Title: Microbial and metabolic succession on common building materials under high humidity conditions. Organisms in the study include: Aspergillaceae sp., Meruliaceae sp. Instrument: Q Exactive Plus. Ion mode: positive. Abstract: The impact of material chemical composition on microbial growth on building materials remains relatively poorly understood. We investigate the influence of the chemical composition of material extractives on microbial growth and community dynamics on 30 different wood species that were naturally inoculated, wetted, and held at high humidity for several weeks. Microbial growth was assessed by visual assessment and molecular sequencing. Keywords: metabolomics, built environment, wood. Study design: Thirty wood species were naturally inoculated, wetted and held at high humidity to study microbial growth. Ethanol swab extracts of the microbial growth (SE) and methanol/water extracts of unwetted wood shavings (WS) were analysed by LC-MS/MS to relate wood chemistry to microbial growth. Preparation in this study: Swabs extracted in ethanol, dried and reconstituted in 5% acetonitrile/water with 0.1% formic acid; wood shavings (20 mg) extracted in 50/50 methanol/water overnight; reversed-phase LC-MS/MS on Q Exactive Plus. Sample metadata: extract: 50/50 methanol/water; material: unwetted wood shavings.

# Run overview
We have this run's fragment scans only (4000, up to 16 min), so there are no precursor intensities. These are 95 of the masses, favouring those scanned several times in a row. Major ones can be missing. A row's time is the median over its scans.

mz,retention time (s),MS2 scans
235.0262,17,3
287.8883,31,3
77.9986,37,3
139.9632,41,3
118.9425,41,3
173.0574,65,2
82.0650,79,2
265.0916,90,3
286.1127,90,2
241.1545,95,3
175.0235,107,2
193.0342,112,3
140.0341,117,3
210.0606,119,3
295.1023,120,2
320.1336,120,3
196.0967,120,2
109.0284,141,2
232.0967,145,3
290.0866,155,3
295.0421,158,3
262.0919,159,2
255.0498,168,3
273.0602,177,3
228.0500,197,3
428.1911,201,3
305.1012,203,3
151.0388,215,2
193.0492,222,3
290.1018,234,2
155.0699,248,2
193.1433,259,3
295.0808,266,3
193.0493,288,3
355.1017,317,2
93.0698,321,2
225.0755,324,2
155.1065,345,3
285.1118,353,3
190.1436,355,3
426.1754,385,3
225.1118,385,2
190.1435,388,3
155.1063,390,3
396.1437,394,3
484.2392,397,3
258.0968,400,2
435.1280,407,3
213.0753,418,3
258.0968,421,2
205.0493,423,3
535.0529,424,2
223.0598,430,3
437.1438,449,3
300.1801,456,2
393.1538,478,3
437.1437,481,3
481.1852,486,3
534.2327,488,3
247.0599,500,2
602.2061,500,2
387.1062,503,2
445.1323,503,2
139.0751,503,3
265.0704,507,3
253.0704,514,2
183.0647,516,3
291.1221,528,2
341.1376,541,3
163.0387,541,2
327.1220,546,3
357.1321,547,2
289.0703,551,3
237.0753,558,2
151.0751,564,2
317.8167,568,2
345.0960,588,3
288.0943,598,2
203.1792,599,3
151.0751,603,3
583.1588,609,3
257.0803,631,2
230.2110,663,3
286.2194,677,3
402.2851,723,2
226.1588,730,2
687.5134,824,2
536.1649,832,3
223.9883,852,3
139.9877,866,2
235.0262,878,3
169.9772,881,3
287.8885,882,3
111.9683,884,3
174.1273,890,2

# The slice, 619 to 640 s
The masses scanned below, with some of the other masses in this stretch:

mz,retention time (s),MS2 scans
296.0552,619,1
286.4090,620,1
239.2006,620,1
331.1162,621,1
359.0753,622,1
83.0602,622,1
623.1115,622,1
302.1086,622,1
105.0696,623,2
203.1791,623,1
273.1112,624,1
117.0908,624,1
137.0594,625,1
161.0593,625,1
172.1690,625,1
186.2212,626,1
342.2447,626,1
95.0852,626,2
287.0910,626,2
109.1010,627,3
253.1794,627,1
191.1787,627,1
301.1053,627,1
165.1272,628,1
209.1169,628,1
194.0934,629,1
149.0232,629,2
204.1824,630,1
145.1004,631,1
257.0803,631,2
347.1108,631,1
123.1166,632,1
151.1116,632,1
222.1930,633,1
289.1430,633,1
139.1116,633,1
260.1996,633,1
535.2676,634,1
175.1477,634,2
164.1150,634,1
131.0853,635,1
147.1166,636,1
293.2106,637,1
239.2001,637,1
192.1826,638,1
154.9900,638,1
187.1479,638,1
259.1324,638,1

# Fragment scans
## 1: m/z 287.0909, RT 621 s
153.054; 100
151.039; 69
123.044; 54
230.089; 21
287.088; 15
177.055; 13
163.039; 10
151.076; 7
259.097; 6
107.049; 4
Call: Likely formula C16H14O5 ([M+H]+, ion C16H15O5+).
Annotated peaks:
  287.088: C16H15O5+ (precursor)
  177.055: C10H9O3+
  163.039: C9H7O3+
  153.054: C8H9O3+
  151.076: C9H11O2+
  151.039: C8H7O3+
  123.044: C7H7O2+
  107.049: C7H7O+

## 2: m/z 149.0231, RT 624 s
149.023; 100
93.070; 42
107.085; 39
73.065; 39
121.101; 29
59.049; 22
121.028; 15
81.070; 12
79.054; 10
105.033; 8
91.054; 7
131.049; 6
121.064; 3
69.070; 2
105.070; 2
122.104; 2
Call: Ion formula probably C8H5O3+. The call may need more than this one scan.

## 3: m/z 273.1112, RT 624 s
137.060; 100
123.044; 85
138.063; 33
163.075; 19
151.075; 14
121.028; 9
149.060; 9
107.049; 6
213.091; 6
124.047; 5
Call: Ion formula C16H17O4+; adduct and structure open.
Annotated peaks:
  213.091: C14H13O2+ (loss of C2H4O2)
  163.075: C10H11O2+
  151.075: C9H11O2+
  149.060: C9H9O2+
  137.060: C8H9O2+
  123.044: C7H7O2+
  121.028: C7H5O2+
  107.049: C7H7O+

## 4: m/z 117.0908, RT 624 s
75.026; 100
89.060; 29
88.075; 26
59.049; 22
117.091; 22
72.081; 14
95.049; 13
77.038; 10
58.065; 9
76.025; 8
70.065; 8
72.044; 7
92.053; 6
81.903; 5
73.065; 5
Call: Ion formula probably C6H13O2+. Much of the strong signal is not assigned to this ion.

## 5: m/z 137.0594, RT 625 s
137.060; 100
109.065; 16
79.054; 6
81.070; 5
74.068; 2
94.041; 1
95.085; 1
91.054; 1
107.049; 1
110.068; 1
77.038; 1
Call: Ion formula C8H9O2+; adduct and structure open. Possibly formed in the source.
Annotated peaks:
  137.060: C8H9O2+ (precursor)
  109.065: C7H9O+ (loss of CO)
  107.049: C7H7O+ (loss of CH2O)
  91.054: C7H7+ (loss of CH2O2)
  81.070: C6H9+ (loss of C2O2)
  79.054: C6H7+ (loss of C2H2O2)
  77.038: C6H5+ (loss of C2H4O2)

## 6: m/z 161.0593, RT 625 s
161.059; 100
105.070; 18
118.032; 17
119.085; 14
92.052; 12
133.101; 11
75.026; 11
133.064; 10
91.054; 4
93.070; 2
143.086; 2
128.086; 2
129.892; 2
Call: Ion formula C10H9O2+; adduct and structure open. This scan alone may not settle the call.

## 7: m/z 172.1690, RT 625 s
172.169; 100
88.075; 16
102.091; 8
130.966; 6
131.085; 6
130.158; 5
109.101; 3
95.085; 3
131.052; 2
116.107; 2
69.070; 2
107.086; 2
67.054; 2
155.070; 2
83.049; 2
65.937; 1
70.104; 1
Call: Likely formula C10H21NO ([M+H]+, ion C10H22NO+).
Ranked candidates for C10H21NO [M+H]+:
  Decanamide, CCCCCCCCCC(N)=O, p=0.23
  something else, p=0.77
Annotated peaks:
  172.169: C10H22NO+ (precursor)
  130.158: C8H20N+ (loss of C2H2O)
  116.107: C6H14NO+ (loss of C4H8)
  109.101: C8H13+
  102.091: C5H12NO+ (loss of C5H10)
  95.085: C7H11+
  88.075: C4H10NO+ (loss of C6H12)
  83.049: C5H7O+
  69.070: C5H9+
  67.054: C5H7+

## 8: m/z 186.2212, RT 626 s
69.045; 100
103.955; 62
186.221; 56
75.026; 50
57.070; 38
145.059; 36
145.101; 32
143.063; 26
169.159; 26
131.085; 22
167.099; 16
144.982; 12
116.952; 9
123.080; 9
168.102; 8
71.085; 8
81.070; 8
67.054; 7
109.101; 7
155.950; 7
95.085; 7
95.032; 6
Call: Ion formula probably C12H28N+. This scan alone may not settle the call. Much of the strong signal is not assigned to this ion.

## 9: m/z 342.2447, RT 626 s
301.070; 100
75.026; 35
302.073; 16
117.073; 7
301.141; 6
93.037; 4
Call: Ion formula probably C19H36NO2S+. This scan alone may not settle the call. Much of the strong signal is not assigned to this ion.

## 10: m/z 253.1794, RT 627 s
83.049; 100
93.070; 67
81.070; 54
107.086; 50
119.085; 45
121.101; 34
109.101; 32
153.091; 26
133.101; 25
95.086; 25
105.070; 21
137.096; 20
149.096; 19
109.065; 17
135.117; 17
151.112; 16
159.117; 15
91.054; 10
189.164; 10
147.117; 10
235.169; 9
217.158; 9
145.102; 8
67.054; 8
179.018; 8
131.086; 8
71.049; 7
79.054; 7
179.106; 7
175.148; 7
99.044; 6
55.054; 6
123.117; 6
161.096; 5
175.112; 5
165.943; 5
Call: Likely formula C15H24O3 ([M+H]+, ion C15H25O3+).
Annotated peaks:
  235.169: C15H23O2+ (loss of H2O)
  217.158: C15H21O+ (loss of 2 H2O)
  189.164: C14H21+ (loss of CH2O2 + H2O)
  179.106: C11H15O2+ (loss of C4H10O)
  175.148: C13H19+ (loss of C2H6O3)
  175.112: C12H15O+
  159.117: C12H15+
  153.091: C9H13O2+
  151.112: C10H15O+
  149.096: C10H13O+
  147.117: C11H15+
  137.096: C9H13O+
  135.117: C10H15+
  133.101: C10H13+
  131.086: C10H11+
  123.117: C9H15+
  121.101: C9H13+
  119.085: C9H11+
  109.101: C8H13+
  109.065: C7H9O+
  107.086: C8H11+
  105.070: C8H9+
  99.044: C5H7O2+
  95.086: C7H11+
  93.070: C7H9+
  91.054: C7H7+
  83.049: C5H7O+
  81.070: C6H9+
  79.054: C6H7+
  71.049: C4H7O+
  67.054: C5H7+
  55.054: C4H7+

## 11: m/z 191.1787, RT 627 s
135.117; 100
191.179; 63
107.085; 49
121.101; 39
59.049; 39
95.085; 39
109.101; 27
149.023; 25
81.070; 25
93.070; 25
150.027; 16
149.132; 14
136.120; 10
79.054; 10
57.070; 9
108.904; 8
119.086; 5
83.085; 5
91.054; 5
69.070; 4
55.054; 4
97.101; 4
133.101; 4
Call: Ion formula probably C14H23+. This scan alone may not settle the call.
Annotated peaks:
  191.179: C14H23+ (precursor)
  149.132: C11H17+ (loss of C3H6)
  135.117: C10H15+ (loss of C4H8)
  133.101: C10H13+ (loss of C4H10)
  121.101: C9H13+ (loss of C5H10)
  119.086: C9H11+ (loss of C5H12)
  109.101: C8H13+ (loss of C6H10)
  107.085: C8H11+ (loss of C6H12)
  97.101: C7H13+ (loss of C7H10)
  95.085: C7H11+ (loss of C7H12)
  93.070: C7H9+ (loss of C7H14)
  91.054: C7H7+
  83.085: C6H11+
  81.070: C6H9+
  79.054: C6H7+
  69.070: C5H9+
  57.070: C4H9+
  55.054: C4H7+

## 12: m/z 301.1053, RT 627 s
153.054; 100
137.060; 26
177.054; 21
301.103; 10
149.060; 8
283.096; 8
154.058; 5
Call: Likely formula C17H16O5 ([M+H]+, ion C17H17O5+).
Ranked candidates for C17H16O5 [M+H]+:
  Variabilin, COc1ccc2c(c1)OCC1(O)c3ccc(OC)cc3OC21, p=0.19
  something else, p=0.81
Annotated peaks:
  301.103: C17H17O5+ (precursor)
  283.096: C17H15O4+ (loss of H2O)
  177.054: C10H9O3+
  153.054: C8H9O3+
  149.060: C9H9O2+
  137.060: C8H9O2+

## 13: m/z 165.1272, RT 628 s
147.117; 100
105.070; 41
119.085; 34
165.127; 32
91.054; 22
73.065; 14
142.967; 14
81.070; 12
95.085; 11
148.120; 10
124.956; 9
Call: Ion formula C11H17O+; adduct and structure open.
Annotated peaks:
  165.127: C11H17O+ (precursor)
  147.117: C11H15+ (loss of H2O)
  119.085: C9H11+ (loss of C2H6O)
  105.070: C8H9+ (loss of C3H8O)
  95.085: C7H11+ (loss of C4H6O)
  91.054: C7H7+ (loss of C4H10O)
  81.070: C6H9+ (loss of C5H8O)
  73.065: C4H9O+ (loss of C7H8)

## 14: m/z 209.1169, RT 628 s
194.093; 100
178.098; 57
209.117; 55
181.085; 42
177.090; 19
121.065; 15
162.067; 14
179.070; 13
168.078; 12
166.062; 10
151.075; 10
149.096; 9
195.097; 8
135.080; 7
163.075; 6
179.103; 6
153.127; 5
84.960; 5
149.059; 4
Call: Ion formula C12H17O3+; adduct and structure open.
Ranked candidates:
  alpha-Asarone, CC=Cc1cc(OC)c(OC)cc1OC as [M+H]+, p=0.06
  Isoelemicin, CC=Cc1cc(OC)c(OC)c(OC)c1 as [M+H]+, p=0.06
  1-(3,4,5-trimethoxyphenyl)propan-2-ol, COc1cc(CC(C)O)cc(OC)c1OC as [M+H-H2O]+ (in silico), p=0.03
  something else, p=0.85
Annotated peaks:
  209.117: C12H17O3+ (precursor)
  194.093: C11H14O3+•
  181.085: C10H13O3+ (loss of C2H4)
  179.070: C10H11O3+ (loss of C2H6)
  178.098: C11H14O2+•
  177.090: C11H13O2+ (loss of CH4O)
  168.078: C9H12O3+•
  166.062: C9H10O3+•
  163.075: C10H11O2+ (loss of C2H6O)
  162.067: C10H10O2+•
  153.127: C10H17O+ (loss of C2O2)
  151.075: C9H11O2+ (loss of C3H6O)
  149.096: C10H13O+ (loss of C2H4O2)
  149.059: C9H9O2+ (loss of C3H8O)
  135.080: C9H11O+ (loss of C3H6O2)
  121.065: C8H9O+ (loss of C4H8O2)

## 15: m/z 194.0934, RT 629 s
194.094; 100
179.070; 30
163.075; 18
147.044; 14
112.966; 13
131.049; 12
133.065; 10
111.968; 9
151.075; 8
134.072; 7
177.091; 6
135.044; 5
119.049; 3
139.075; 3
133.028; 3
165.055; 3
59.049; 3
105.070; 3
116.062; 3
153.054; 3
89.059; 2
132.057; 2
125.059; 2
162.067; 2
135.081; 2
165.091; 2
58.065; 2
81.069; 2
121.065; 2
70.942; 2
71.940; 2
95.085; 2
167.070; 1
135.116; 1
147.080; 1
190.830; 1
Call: Reads as calcium adduct ion (CaC5H18N2O3+).

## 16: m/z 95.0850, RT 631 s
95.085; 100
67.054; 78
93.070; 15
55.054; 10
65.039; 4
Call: Ion formula C7H11+; adduct and structure open.
Annotated peaks:
  95.085: C7H11+ (precursor)
  67.054: C5H7+ (loss of C2H4)
  65.039: C5H5+ (loss of C2H6)
  55.054: C4H7+ (loss of C3H4)

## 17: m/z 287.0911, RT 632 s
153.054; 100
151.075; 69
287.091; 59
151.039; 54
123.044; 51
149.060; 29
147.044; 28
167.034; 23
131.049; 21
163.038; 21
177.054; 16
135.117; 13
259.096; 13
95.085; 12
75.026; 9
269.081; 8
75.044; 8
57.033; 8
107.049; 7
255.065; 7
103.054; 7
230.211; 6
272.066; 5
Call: Likely formula C16H14O5 ([M+H]+, ion C16H15O5+).
Annotated peaks:
  287.091: C16H15O5+ (precursor)
  269.081: C16H13O4+ (loss of H2O)
  259.096: C15H15O4+ (loss of CO)
  255.065: C15H11O4+ (loss of CH4O)
  177.054: C10H9O3+
  167.034: C8H7O4+
  163.038: C9H7O3+
  153.054: C8H9O3+
  151.075: C9H11O2+
  151.039: C8H7O3+
  149.060: C9H9O2+
  147.044: C9H7O2+
  131.049: C9H7O+
  123.044: C7H7O2+
  107.049: C7H7O+
  103.054: C8H7+
  75.044: C3H7O2+
  57.033: C3H5O+

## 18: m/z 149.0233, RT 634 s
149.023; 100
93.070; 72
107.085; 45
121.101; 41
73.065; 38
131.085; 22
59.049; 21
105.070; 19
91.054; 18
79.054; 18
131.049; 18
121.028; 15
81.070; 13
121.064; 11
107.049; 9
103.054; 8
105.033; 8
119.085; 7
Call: Ion formula C8H5O3+; adduct and structure open. Possibly formed in the source. Much of the strong signal is not assigned to this ion.

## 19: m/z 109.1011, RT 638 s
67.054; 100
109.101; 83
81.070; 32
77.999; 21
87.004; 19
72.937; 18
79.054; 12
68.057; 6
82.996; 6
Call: Ion formula C8H13+; adduct and structure open.
Annotated peaks:
  109.101: C8H13+ (precursor)
  81.070: C6H9+ (loss of C2H4)
  79.054: C6H7+ (loss of C2H6)
  67.054: C5H7+ (loss of C3H6)

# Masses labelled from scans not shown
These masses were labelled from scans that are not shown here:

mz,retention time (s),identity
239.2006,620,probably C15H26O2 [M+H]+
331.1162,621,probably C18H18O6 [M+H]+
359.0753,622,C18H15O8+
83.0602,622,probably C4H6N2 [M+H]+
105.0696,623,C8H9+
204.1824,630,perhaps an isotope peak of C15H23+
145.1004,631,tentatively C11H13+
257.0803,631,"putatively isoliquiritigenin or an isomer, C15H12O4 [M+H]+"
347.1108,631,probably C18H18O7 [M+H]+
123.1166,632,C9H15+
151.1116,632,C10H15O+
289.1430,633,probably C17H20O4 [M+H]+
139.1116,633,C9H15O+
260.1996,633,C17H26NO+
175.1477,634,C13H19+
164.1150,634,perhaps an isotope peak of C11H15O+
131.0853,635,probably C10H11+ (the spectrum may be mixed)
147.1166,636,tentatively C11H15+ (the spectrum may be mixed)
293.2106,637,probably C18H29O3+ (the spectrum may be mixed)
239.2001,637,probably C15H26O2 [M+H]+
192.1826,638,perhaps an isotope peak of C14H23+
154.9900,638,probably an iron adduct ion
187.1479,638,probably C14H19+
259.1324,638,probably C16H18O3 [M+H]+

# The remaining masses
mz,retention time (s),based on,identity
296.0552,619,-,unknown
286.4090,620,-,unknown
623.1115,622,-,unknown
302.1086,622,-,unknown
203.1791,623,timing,probably [M+H-2H2O]+ of the molecule that gives 239.2006 (C15H26O2)
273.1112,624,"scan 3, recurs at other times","C16H17O4+ (perhaps background, or a peak's tail)"
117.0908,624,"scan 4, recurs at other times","tentatively C6H13O2+ (the spectrum may be mixed) (perhaps background, or a peak's tail)"
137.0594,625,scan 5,C8H9O2+
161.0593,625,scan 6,probably C10H9O2+
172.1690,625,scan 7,probably C10H21NO [M+H]+
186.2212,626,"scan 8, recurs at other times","tentatively C12H28N+ (the spectrum may be mixed) (perhaps background, or a peak's tail)"
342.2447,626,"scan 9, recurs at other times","tentatively C19H36NO2S+ (the spectrum may be mixed) (perhaps background, or a peak's tail)"
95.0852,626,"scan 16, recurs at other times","C7H11+ (perhaps background, or a peak's tail)"
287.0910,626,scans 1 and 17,probably C16H14O5 [M+H]+
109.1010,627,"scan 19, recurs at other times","C8H13+ (perhaps background, or a peak's tail)"
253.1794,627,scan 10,probably C15H24O3 [M+H]+
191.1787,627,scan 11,tentatively C14H23+
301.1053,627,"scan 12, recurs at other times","probably C17H16O5 [M+H]+ (perhaps background, or a peak's tail)"
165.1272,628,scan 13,C11H17O+
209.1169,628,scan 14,C12H17O3+
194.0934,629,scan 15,probably a calcium adduct ion
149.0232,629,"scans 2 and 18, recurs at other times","tentatively C8H5O3+ (perhaps background, or a peak's tail)"
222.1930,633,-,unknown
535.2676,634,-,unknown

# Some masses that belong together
- At 620 s, 2 masses probably come from one molecule, C15H26O2: 239.2006 [M+H]+ and 203.1791 [M+H-2H2O]+.